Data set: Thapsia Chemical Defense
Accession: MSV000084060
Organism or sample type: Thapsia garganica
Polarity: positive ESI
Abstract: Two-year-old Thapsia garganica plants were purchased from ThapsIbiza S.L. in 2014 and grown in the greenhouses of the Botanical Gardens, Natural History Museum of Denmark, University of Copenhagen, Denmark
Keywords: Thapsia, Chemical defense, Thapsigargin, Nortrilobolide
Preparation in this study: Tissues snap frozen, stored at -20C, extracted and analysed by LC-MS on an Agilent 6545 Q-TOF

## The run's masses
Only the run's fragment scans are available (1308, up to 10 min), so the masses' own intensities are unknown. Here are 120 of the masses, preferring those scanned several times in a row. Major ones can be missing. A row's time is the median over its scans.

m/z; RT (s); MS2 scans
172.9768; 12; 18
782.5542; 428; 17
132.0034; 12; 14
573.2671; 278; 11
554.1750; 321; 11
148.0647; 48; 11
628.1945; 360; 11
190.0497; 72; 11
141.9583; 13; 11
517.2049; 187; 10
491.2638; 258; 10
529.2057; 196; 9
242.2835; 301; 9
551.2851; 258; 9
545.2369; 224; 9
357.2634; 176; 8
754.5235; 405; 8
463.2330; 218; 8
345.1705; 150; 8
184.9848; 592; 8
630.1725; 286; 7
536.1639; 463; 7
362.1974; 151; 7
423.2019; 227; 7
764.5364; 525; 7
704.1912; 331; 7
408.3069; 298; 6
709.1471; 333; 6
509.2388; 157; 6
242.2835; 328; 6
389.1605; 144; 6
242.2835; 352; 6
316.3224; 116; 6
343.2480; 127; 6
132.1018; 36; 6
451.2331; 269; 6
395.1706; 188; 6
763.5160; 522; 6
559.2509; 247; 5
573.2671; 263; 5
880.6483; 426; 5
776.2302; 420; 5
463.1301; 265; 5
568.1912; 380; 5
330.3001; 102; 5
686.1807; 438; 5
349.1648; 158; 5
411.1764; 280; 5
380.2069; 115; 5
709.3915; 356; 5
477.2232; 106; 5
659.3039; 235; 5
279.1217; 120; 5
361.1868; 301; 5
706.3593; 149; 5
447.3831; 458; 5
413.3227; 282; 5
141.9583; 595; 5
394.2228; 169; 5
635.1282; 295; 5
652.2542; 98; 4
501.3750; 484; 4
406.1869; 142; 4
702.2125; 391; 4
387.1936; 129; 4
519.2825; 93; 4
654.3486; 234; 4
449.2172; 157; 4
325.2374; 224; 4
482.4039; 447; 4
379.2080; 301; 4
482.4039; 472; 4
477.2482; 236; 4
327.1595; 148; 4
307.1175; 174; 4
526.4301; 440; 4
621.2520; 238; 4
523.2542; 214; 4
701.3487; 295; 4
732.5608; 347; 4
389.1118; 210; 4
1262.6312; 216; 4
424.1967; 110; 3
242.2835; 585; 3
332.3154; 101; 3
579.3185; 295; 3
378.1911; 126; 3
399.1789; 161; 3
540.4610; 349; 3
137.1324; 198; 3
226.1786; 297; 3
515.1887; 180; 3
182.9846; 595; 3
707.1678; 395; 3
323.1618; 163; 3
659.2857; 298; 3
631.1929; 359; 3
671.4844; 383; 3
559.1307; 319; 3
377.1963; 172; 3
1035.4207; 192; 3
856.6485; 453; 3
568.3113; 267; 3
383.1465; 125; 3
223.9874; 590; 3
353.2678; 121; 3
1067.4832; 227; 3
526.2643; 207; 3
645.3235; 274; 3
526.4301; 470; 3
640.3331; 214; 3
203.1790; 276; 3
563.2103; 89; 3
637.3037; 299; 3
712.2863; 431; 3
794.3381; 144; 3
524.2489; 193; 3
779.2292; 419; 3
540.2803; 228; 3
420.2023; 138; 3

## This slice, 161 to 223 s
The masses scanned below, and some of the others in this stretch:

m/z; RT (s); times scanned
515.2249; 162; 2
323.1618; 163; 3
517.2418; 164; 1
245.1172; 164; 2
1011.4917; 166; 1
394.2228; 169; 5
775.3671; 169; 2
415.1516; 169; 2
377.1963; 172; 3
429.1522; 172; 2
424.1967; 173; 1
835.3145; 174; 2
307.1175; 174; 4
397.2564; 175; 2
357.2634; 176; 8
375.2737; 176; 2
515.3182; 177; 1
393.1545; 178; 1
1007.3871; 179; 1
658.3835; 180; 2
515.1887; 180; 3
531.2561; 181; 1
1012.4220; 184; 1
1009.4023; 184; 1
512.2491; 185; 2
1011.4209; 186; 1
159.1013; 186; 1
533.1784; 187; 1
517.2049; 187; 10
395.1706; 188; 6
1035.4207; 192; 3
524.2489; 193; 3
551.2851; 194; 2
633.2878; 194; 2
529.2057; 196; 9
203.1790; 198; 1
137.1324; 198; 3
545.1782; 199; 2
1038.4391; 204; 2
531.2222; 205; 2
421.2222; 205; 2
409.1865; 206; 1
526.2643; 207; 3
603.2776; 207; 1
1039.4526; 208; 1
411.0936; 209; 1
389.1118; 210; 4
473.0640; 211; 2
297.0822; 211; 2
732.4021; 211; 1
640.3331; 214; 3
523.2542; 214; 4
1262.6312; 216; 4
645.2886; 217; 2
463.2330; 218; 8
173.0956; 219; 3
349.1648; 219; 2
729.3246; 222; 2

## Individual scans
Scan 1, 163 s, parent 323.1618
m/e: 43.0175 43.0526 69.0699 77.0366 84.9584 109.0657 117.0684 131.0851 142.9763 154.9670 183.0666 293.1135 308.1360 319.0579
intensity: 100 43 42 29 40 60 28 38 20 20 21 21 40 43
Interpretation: Ion formula probably C19H24NaO3+. A better scan would help confirm this. Estimated probability 0.81.
Peak assignments: 43.0175 C2H3O+ | 69.0699 C5H9+ | 109.0657 C7H9O+ | 131.0851 C10H11+ | 293.1135 C17H18NaO3+ loss of C2H6 | 308.1360 C18H21NaO3+•
Candidates for C19H24O3 [M+Na]+, with the chance of each: 31% Testolactone, CC12CCC3C(CCC4=CC(=O)C=CC43C)C1CCC(=O)O2 | 11% adrenosterone, CC12CC(=O)C3C(CCC4=CC(=O)CCC43C)C1CCC2=O | 5% Prallethrin, C#CCC1=C(C)C(OC(=O)C2C(C=C(C)C)C2(C)C)CC1=O | 53% none of these

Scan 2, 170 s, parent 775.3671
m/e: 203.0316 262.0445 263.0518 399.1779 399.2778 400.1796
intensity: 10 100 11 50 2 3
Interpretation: Ion formula probably C42H56NaO12+. Estimated probability 0.56.
Peak assignments: 203.0316 C9H8NaO4+ | 262.0445 C11H11NaO6+• | 263.0518 C11H12NaO6+

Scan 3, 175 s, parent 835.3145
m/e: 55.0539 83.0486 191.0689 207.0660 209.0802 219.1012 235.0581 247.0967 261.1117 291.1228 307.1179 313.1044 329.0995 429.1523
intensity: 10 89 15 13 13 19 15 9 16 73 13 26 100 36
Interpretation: Ion C42H52NaO16+, likely [2M+Na]+ of C21H26O8; structure open. Another ion of the same compound would help confirm this. Estimated probability 0.71.
Peak assignments: 55.0539 C4H7+ | 83.0486 C5H7O+ | 207.0660 C11H11O4+ | 209.0802 C11H13O4+ | 219.1012 C13H15O3+ | 247.0967 C14H15O4+ | 261.1117 C15H17O4+ | 291.1228 C16H19O5+ | 307.1179 C16H19O6+

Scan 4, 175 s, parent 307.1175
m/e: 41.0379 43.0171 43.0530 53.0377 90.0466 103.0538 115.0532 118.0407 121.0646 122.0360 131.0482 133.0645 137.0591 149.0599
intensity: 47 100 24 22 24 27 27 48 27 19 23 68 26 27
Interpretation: Composition C16H19O6+; not identified further. A better scan would help confirm this. Estimated probability 0.91.
Peak assignments: 41.0379 C3H5+ | 43.0171 C2H3O+ | 43.0530 C3H7+ | 53.0377 C4H5+ | 90.0466 C7H6+• | 103.0538 C8H7+ | 115.0532 C9H7+ | 118.0407 C8H6O+• | 121.0646 C8H9O+ | 122.0360 C7H6O2+• | 131.0482 C9H7O+ | 133.0645 C9H9O+ | 137.0591 C8H9O2+ | 149.0599 C9H9O2+

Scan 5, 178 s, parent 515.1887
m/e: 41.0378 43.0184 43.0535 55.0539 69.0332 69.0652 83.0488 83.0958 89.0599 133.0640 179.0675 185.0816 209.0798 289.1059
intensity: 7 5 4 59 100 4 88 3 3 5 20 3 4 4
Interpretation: Ion C25H32NaO10+, likely [M+Na]+ of C25H32O10; structure open. A better scan would help confirm this. Estimated probability 0.86.
Peak assignments: 41.0378 C3H5+ | 43.0184 C2H3O+ | 43.0535 C3H7+ | 55.0539 C4H7+ | 69.0332 C4H5O+ | 83.0488 C5H7O+ | 133.0640 C9H9O+ | 179.0675 C8H12NaO3+

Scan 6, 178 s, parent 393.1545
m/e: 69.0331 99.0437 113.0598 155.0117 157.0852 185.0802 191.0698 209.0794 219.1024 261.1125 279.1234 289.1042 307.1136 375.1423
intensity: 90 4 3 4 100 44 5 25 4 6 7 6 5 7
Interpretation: Ion C20H25O8+, likely [M+H]+ of C20H24O8; structure open. Estimated probability 0.75.
Peak assignments: 69.0331 C4H5O+ | 157.0852 C8H13O3+ | 185.0802 C9H13O4+ | 191.0698 C11H11O3+ | 209.0794 C11H13O4+ | 261.1125 C15H17O4+ | 279.1234 C15H19O5+ | 375.1423 C20H23O7+ loss of H2O

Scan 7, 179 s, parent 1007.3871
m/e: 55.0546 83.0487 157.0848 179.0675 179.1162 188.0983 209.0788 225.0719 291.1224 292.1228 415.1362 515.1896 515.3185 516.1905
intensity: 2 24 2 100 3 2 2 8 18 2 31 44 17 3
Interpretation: Appears at about the same time as scan 5, and the two masses fit one molecule, C25H32O10, as [M+Na]+ there and [2M+Na]+ here. The ion is then C50H64NaO20+.
Peak assignments: 83.0487 C5H7O+ | 179.0675 C8H12NaO3+ | 225.0719 C9H14NaO5+ | 291.1224 C16H19O5+

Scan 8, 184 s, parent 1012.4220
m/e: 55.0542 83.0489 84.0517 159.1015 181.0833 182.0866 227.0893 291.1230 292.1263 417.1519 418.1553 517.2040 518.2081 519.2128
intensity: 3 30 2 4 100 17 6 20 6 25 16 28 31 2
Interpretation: Ion formula probably C50H68NaO20+. The selected precursor is its M+1 isotope peak. Estimated probability 0.89.

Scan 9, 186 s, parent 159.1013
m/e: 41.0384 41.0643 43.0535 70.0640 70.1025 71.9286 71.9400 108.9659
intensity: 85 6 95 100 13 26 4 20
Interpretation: Low-mass fragments fit 43.0535 C3H7+, 41.0384 C3H5+.

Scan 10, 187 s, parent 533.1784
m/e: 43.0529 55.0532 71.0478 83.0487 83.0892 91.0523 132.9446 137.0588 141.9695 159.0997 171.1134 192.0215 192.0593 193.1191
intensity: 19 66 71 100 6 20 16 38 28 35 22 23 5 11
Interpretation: Ion C25H34KO10+, likely [M+K]+ of C25H34O10; structure open. Another ion of the same compound would help confirm this. Estimated probability 0.80.
Peak assignments: 43.0529 C3H7+ | 55.0532 C4H7+ | 83.0487 C5H7O+ | 137.0588 C8H9O2+

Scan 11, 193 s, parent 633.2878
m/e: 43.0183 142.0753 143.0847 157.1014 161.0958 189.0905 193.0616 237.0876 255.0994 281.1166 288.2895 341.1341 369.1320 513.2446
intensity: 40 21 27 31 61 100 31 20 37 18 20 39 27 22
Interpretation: Ion C31H46NaO12+, likely [M+Na]+ of C31H46O12; structure open. A better scan would help confirm this. Estimated probability 0.92.
Peak assignments: 43.0183 C2H3O+ | 143.0847 C11H11+ | 157.1014 C12H13+ | 161.0958 C11H13O+ | 189.0905 C12H13O2+ | 193.0616 C12H10NaO+ | 237.0876 C14H14NaO2+ | 281.1166 C18H17O3+ | 369.1320 C19H22NaO6+

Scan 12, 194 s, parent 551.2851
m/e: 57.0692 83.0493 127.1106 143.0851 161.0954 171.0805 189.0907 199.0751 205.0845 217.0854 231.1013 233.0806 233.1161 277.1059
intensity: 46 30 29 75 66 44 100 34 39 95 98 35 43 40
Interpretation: Ion C29H43O10+, likely [M+H]+ of C29H42O10; structure open. Estimated probability 0.79.
Peak assignments: 57.0692 C4H9+ | 83.0493 C5H7O+ | 127.1106 C8H15O+ | 143.0851 C11H11+ | 161.0954 C11H13O+ | 171.0805 C12H11O+ | 189.0907 C12H13O2+ | 199.0751 C13H11O2+ | 205.0845 C12H13O3+ | 217.0854 C13H13O3+ | 231.1013 C14H15O3+ | 233.0806 C13H13O4+ | 233.1161 C14H17O3+ | 277.1059 C15H17O5+
Candidates for C29H44O11 [M+H-H2O]+, with the chance of each: 11% CCCCCCCC(=O)OC1C(O)C(C)=C2C1C(C)(OC(C)=O)CC(OC(=O)CCC)C1(O)C2OC(=O)C1(C)O | 89% none of these

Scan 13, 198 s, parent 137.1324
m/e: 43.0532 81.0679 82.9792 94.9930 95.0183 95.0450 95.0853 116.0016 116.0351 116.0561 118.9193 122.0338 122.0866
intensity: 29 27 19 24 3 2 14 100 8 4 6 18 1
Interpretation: Ion formula probably C10H17+. Much of the strong signal is not assigned to this ion.

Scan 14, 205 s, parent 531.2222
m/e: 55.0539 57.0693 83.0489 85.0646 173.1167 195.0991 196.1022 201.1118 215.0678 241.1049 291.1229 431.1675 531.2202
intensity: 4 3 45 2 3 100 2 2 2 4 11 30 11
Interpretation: Tentatively CC=C(C)C(=O)OC(c1cc(OC)c2c(c1)OCO2)C(C)OC(=O)C(C)(O)C(C)OC(=O)CC(C)C or a related isomer (C26H36O10, [M+Na]+). Estimated probability 0.53. Likely class: Benzodioxoles.
Peak assignments: 83.0489 C5H7O+ | 195.0991 C9H16NaO3+ | 291.1229 C16H19O5+ | 531.2202 C26H36NaO10+ precursor
Candidates for C26H36O10 [M+Na]+, with the chance of each: 37% CC=C(C)C(=O)OC(c1cc(OC)c2c(c1)OCO2)C(C)OC(=O)C(C)(O)C(C)OC(=O)CC(C)C | 26% CC=C(C)C(=O)OC(c1cc(OC)c2c(c1)OCO2)C(C)OC(=O)C(C)(O)C(C)OC(=O)C(C)CC | 7% COc1cc(C(OC(=O)C=C(C)C)C(C)OC(=O)C(C)(O)C(C)OC(=O)CC(C)C)cc2c1OCO2 | 30% none of these

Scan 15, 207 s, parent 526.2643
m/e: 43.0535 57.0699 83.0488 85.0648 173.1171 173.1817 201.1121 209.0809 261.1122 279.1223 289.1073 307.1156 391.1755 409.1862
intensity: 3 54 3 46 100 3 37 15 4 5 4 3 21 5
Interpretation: Elutes with scan 14, and together they fit one molecule, C26H36O10, as [M+Na]+ there and [M+NH4]+ here. That would make the ion C26H40NO10+.
Peak assignments: 57.0699 C4H9+ | 85.0648 C5H9O+ | 173.1171 C9H17O3+ | 201.1121 C10H17O4+ | 209.0809 C11H13O4+ | 279.1223 C15H19O5+ | 289.1073 C16H17O5+ | 391.1755 C21H27O7+ | 409.1862 C21H29O8+
Candidates for C26H36O10 [M+NH4]+, with the chance of each: 8% CC=C(C)C(=O)OC(c1cc(OC)c2c(c1)OCO2)C(C)OC(=O)C(C)(O)C(C)OC(=O)C(C)CC | 5% CC=C(C)C(=O)OC(c1cc(OC)c2c(c1)OCO2)C(C)OC(=O)C(C)(O)C(C)OC(=O)CC(C)C | 87% none of these

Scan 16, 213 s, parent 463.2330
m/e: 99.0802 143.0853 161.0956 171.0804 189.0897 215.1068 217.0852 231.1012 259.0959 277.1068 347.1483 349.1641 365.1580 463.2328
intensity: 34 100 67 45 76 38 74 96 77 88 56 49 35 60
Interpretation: Ion formula probably C25H35O8+. A better scan would help confirm this. Estimated probability 0.79.
Peak assignments: 99.0802 C6H11O+ | 143.0853 C11H11+ | 161.0956 C11H13O+ | 171.0804 C12H11O+ | 189.0897 C12H13O2+ | 215.1068 C14H15O2+ | 217.0852 C13H13O3+ | 231.1012 C14H15O3+ | 259.0959 C15H15O4+ | 277.1068 C15H17O5+ | 347.1483 C19H23O6+ | 349.1641 C19H25O6+ | 365.1580 C19H25O7+ loss of C6H10O | 463.2328 C25H35O8+ precursor

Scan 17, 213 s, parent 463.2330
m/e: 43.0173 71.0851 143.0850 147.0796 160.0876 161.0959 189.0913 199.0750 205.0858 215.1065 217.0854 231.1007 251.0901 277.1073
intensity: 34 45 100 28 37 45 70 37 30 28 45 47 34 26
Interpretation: Ion formula probably C25H35O8+. A better scan would help confirm this. Estimated probability 0.78.
Peak assignments: 43.0173 C2H3O+ | 71.0851 C5H11+ | 143.0850 C11H11+ | 147.0796 C10H11O+ | 160.0876 C11H12O+• | 161.0959 C11H13O+ | 189.0913 C12H13O2+ | 199.0750 C13H11O2+ | 205.0858 C12H13O3+ | 215.1065 C14H15O2+ | 217.0854 C13H13O3+ | 231.1007 C14H15O3+ | 251.0901 C13H15O5+ | 277.1073 C15H17O5+

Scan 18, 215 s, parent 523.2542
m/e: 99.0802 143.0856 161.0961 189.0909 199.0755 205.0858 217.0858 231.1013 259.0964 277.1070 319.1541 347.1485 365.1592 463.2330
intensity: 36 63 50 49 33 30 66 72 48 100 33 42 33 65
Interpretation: Ion C27H39O10+, likely [M+H]+ of C27H38O10; structure open. Estimated probability 0.72.
Peak assignments: 99.0802 C6H11O+ | 143.0856 C11H11+ | 161.0961 C11H13O+ | 189.0909 C12H13O2+ | 199.0755 C13H11O2+ | 205.0858 C12H13O3+ | 217.0858 C13H13O3+ | 231.1013 C14H15O3+ | 259.0964 C15H15O4+ | 277.1070 C15H17O5+ | 319.1541 C18H23O5+ | 347.1485 C19H23O6+ | 365.1592 C19H25O7+ | 463.2330 C25H35O8+ loss of C2H4O2

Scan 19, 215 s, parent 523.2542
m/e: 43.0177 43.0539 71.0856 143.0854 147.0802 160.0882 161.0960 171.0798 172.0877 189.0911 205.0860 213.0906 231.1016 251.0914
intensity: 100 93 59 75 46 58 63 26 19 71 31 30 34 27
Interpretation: Ion formula probably C27H39O10+. Estimated probability 0.80.
Peak assignments: 43.0177 C2H3O+ | 43.0539 C3H7+ | 71.0856 C5H11+ | 143.0854 C11H11+ | 147.0802 C10H11O+ | 160.0882 C11H12O+• | 161.0960 C11H13O+ | 171.0798 C12H11O+ | 172.0877 C12H12O+• | 189.0911 C12H13O2+ | 205.0860 C12H13O3+ | 213.0906 C14H13O2+ | 231.1016 C14H15O3+ | 251.0914 C13H15O5+

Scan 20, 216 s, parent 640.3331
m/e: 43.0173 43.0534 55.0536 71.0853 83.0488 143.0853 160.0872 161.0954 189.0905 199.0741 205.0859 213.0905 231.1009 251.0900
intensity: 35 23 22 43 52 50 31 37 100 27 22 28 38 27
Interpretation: Tentatively thapsigargicin, CC=C(C)C(=O)OC1C(C)=C2C(C1OC(=O)CCCCC)C(C)(OC(C)=O)CC(OC(=O)CCC)C1(O)C2OC(=O)C1(C)O or a related isomer (C32H46O12, [M+NH4]+). Estimated probability 0.51.
Peak assignments: 43.0173 C2H3O+ | 43.0534 C3H7+ | 55.0536 C4H7+ | 71.0853 C5H11+ | 83.0488 C5H7O+ | 143.0853 C11H11+ | 160.0872 C11H12O+• | 161.0954 C11H13O+ | 189.0905 C12H13O2+ | 199.0741 C13H11O2+ | 205.0859 C12H13O3+ | 213.0905 C14H13O2+ | 231.1009 C14H15O3+ | 251.0900 C13H15O5+
Candidates for C32H46O12 [M+NH4]+, with the chance of each: 38% thapsigargicin, CC=C(C)C(=O)OC1C(C)=C2C(C1OC(=O)CCCCC)C(C)(OC(C)=O)CC(OC(=O)CCC)C1(O)C2OC(=O)C1(C)O | 7% CC=C(C)C(=O)OC1C(C)=C2C(C1OC(=O)CCCC)C(C)(OC(C)=O)CC(OC(=O)C(C)CC)C1(O)C2OC(=O)C1(C)O | 55% none of these

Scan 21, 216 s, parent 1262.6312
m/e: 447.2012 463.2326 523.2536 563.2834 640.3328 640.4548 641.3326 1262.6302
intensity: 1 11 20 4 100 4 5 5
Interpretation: Appears at about the same time as scan 20, and together they fit one molecule, C32H46O12, as [M+NH4]+ there and [2M+NH4]+ here. The ion is then C64H96NO24+.

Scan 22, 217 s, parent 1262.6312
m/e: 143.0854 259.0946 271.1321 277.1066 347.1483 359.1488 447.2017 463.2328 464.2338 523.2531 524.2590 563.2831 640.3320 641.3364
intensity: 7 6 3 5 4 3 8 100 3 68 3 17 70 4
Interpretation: Appears at about the same time as scan 20, and the two masses fit one molecule, C32H46O12, as [M+NH4]+ there and [2M+NH4]+ here. The ion is then C64H96NO24+.

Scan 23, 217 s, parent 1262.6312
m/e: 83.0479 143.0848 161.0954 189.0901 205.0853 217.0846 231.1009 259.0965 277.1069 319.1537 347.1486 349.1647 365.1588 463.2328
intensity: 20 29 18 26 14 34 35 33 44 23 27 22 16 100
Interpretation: Comes out with scan 20, and together they fit one molecule, C32H46O12, as [M+NH4]+ there and [2M+NH4]+ here. That would make the ion C64H96NO24+.
Peak assignments: 83.0479 C5H7O+ | 143.0848 C11H11+ | 161.0954 C11H13O+ | 189.0901 C12H13O2+ | 205.0853 C12H13O3+ | 217.0846 C13H13O3+ | 231.1009 C14H15O3+ | 259.0965 C15H15O4+ | 277.1069 C15H17O5+ | 319.1537 C18H23O5+ | 347.1486 C19H23O6+ | 349.1647 C19H25O6+ | 365.1588 C19H25O7+ | 463.2328 C25H35O8+

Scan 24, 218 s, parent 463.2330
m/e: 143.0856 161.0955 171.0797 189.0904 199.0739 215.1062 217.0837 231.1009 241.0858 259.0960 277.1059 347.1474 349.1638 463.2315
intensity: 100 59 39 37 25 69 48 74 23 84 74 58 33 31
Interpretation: Ion formula probably C25H35O8+. A better scan would help confirm this. Estimated probability 0.78.
Peak assignments: 143.0856 C11H11+ | 161.0955 C11H13O+ | 171.0797 C12H11O+ | 189.0904 C12H13O2+ | 199.0739 C13H11O2+ | 215.1062 C14H15O2+ | 231.1009 C14H15O3+ | 241.0858 C15H13O3+ | 259.0960 C15H15O4+ | 277.1059 C15H17O5+ | 347.1474 C19H23O6+ | 349.1638 C19H25O6+ | 463.2315 C25H35O8+ precursor

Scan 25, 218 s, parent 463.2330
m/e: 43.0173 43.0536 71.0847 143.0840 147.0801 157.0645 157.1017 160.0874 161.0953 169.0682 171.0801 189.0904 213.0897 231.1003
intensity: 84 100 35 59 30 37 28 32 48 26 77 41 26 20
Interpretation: Ion formula probably C25H35O8+. A better scan would help confirm this. Estimated probability 0.81.
Peak assignments: 43.0173 C2H3O+ | 43.0536 C3H7+ | 71.0847 C5H11+ | 143.0840 C11H11+ | 147.0801 C10H11O+ | 157.0645 C11H9O+ | 157.1017 C12H13+ | 160.0874 C11H12O+• | 161.0953 C11H13O+ | 171.0801 C12H11O+ | 189.0904 C12H13O2+ | 213.0897 C14H13O2+ | 231.1003 C14H15O3+

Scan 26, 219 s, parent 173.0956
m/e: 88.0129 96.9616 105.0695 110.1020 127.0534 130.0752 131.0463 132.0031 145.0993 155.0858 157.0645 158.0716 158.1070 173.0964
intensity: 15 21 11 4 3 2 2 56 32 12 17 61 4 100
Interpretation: Composition C12H13O+; not identified further. A better scan would help confirm this.

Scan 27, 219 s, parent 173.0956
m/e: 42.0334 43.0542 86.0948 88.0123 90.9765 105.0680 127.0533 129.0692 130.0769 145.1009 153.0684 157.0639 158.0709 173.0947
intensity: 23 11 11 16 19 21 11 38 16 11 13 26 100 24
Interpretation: Neutral losses: CO to 145.1009, C2H6O to 127.0533. Low-mass fragments fit 145.1009 C11H13+, 129.0692 C10H9+, 43.0542 C3H7+.

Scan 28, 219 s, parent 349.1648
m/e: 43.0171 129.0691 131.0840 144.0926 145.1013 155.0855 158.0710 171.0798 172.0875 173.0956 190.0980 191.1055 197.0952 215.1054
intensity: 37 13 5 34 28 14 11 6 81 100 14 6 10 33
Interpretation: Ion C19H25O6+, likely [M+H]+ of C19H24O6; structure open. Estimated probability 0.88.
Peak assignments: 43.0171 C2H3O+ | 129.0691 C10H9+ | 144.0926 C11H12+• | 145.1013 C11H13+ | 155.0855 C12H11+ | 171.0798 C12H11O+ | 172.0875 C12H12O+• | 173.0956 C12H13O+ | 190.0980 C12H14O2+• | 191.1055 C12H15O2+ | 197.0952 C14H13O+ | 215.1054 C14H15O2+

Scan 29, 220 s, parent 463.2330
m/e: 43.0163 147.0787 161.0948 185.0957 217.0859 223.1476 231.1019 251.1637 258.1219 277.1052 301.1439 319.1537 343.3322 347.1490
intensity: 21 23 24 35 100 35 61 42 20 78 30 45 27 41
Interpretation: Ion formula probably C25H35O8+. A better scan would help confirm this. Estimated probability 0.77.
Peak assignments: 161.0948 C11H13O+ | 185.0957 C13H13O+ | 217.0859 C13H13O3+ | 223.1476 C17H19+ | 231.1019 C14H15O3+ | 251.1637 C15H23O3+ | 277.1052 C15H17O5+ | 301.1439 C18H21O4+ | 319.1537 C18H23O5+ | 347.1490 C19H23O6+

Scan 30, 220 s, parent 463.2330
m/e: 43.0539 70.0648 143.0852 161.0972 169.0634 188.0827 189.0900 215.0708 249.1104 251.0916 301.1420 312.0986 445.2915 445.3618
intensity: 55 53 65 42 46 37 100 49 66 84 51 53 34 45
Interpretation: Low-mass fragments fit 143.0852 C11H11+, 70.0648 C4H8N+, 43.0539 C3H7+.

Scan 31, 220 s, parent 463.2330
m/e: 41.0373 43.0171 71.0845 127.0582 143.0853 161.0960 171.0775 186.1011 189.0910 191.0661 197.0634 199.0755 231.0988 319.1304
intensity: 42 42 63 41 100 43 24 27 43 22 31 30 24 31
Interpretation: Ion formula probably C25H35O8+. A better scan would help confirm this. Estimated probability 0.81.
Peak assignments: 41.0373 C3H5+ | 43.0171 C2H3O+ | 71.0845 C5H11+ | 143.0853 C11H11+ | 161.0960 C11H13O+ | 189.0910 C12H13O2+ | 199.0755 C13H11O2+

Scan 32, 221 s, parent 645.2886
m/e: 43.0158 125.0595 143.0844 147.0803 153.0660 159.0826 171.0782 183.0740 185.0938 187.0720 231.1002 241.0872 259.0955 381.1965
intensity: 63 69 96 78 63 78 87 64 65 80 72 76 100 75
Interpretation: Elutes with scan 20, and the two masses fit one molecule, C32H46O12, as [M+NH4]+ there and [M+Na]+ here. So this ion is probably C32H46NaO12+.
Peak assignments: 125.0595 C7H9O2+ | 143.0844 C11H11+ | 147.0803 C10H11O+ | 171.0782 C10H12NaO+ | 185.0938 C11H14NaO+ | 187.0720 C10H12NaO2+ | 241.0872 C15H13O3+

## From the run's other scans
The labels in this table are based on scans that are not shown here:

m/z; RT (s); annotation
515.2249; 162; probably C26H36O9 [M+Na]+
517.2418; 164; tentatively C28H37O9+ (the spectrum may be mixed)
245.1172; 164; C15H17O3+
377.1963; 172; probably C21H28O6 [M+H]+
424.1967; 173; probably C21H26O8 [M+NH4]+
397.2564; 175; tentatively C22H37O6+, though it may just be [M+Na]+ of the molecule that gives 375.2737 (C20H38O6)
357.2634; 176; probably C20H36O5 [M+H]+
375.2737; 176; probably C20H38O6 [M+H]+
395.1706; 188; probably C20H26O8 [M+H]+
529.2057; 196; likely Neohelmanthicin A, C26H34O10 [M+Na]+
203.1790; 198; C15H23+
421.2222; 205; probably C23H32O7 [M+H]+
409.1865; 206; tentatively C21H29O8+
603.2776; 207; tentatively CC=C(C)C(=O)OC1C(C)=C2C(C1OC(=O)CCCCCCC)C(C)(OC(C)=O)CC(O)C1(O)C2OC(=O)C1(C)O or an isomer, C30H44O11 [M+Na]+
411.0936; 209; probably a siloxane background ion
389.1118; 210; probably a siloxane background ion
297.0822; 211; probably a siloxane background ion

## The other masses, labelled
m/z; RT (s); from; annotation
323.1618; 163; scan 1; tentatively C19H24NaO3+
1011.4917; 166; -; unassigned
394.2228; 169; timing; probably [M+NH4]+ of the molecule that gives 377.1963 (C21H28O6)
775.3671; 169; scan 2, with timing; probably [2M+Na]+ of the molecule that gives 377.1963 (C21H28O6)
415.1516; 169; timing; probably [M+K]+ of the molecule that gives 377.1963 (C21H28O6)
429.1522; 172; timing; probably [M+Na]+ of the molecule that gives 424.1967 (C21H26O8)
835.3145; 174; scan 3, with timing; probably [2M+Na]+ of the molecule that gives 424.1967 (C21H26O8)
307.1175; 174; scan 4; probably C16H19O6+
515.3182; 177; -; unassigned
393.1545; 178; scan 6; probably C20H24O8 [M+H]+
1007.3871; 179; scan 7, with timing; probably [2M+Na]+ of the molecule that gives 515.1887 (C25H32O10)
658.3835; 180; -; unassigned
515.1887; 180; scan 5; probably C25H32O10 [M+Na]+
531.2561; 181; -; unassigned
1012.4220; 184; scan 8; perhaps an isotope peak of C50H68NaO20+
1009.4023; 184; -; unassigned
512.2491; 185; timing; probably [M+NH4]+ of the molecule that gives 533.1784 (C25H34O10)
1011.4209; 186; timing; probably [2M+Na]+ of the molecule that gives 533.1784 (C25H34O10)
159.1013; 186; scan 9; unassigned
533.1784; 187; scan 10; probably C25H34O10 [M+K]+
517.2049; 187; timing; probably [M+Na]+ of the molecule that gives 533.1784 (C25H34O10)
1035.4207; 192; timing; probably [2M+Na]+ of the molecule that gives 529.2057 (likely Neohelmanthicin A)
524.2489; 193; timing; probably [M+NH4]+ of the molecule that gives 529.2057 (likely Neohelmanthicin A)
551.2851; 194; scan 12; probably C29H42O10 [M+H]+
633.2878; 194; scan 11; probably C31H46O12 [M+Na]+
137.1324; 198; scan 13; tentatively C10H17+ (the spectrum may be mixed)
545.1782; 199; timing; probably [M+K]+ of the molecule that gives 529.2057 (likely Neohelmanthicin A)
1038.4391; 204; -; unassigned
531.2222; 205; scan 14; tentatively CC=C(C)C(=O)OC(c1cc(OC)c2c(c1)OCO2)C(C)OC(=O)C(C)(O)C(C)OC(=O)CC(C)C or an isomer, C26H36O10 [M+Na]+
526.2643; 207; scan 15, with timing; probably [M+NH4]+ of the molecule that gives 531.2222 (C26H36O10)
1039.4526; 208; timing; probably [2M+Na]+ of the molecule that gives 531.2222 (C26H36O10)
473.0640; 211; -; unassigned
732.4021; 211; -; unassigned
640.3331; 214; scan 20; tentatively thapsigargicin or an isomer, C32H46O12 [M+NH4]+
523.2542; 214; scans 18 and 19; probably C27H38O10 [M+H]+
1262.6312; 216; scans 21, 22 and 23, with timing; probably [2M+NH4]+ of the molecule that gives 640.3331 (tentatively thapsigargicin or an isomer)
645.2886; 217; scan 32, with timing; probably [M+Na]+ of the molecule that gives 640.3331 (tentatively thapsigargicin or an isomer)
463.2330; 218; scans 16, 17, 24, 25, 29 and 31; tentatively C25H35O8+
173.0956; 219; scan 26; probably C12H13O+
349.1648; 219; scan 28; probably C19H24O6 [M+H]+
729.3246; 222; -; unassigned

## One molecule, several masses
- At 172 s, 4 masses probably come from one molecule, C21H28O6: 377.1963 [M+H]+, 394.2228 [M+NH4]+, 415.1516 [M+K]+ and 775.3671 [2M+Na]+.
- At 173 s, 3 masses probably come from one molecule, C21H26O8: 424.1967 [M+NH4]+, 429.1522 [M+Na]+ and 835.3145 [2M+Na]+.
- At 180 s, 2 masses probably come from one molecule, C25H32O10: 515.1887 [M+Na]+ and 1007.3871 [2M+Na]+.
- At 187 s, 4 masses probably come from one molecule, C25H34O10: 533.1784 [M+K]+, 517.2049 [M+Na]+, 512.2491 [M+NH4]+ and 1011.4209 [2M+Na]+.
- At 196 s, 4 masses probably come from one molecule, likely Neohelmanthicin A (C26H34O10): 529.2057 [M+Na]+, 524.2489 [M+NH4]+, 545.1782 [M+K]+ and 1035.4207 [2M+Na]+.
- At 205 s, 3 masses probably come from one molecule, tentatively CC=C(C)C(=O)OC(c1cc(OC)c2c(c1)OCO2)C(C)OC(=O)C(C)(O)C(C)OC(=O)CC(C)C or an isomer (C26H36O10): 531.2222 [M+Na]+, 526.2643 [M+NH4]+ and 1039.4526 [2M+Na]+.
- At 214 s, 3 masses probably come from one molecule, tentatively thapsigargicin or an isomer (C32H46O12): 640.3331 [M+NH4]+, 645.2886 [M+Na]+ and 1262.6312 [2M+NH4]+.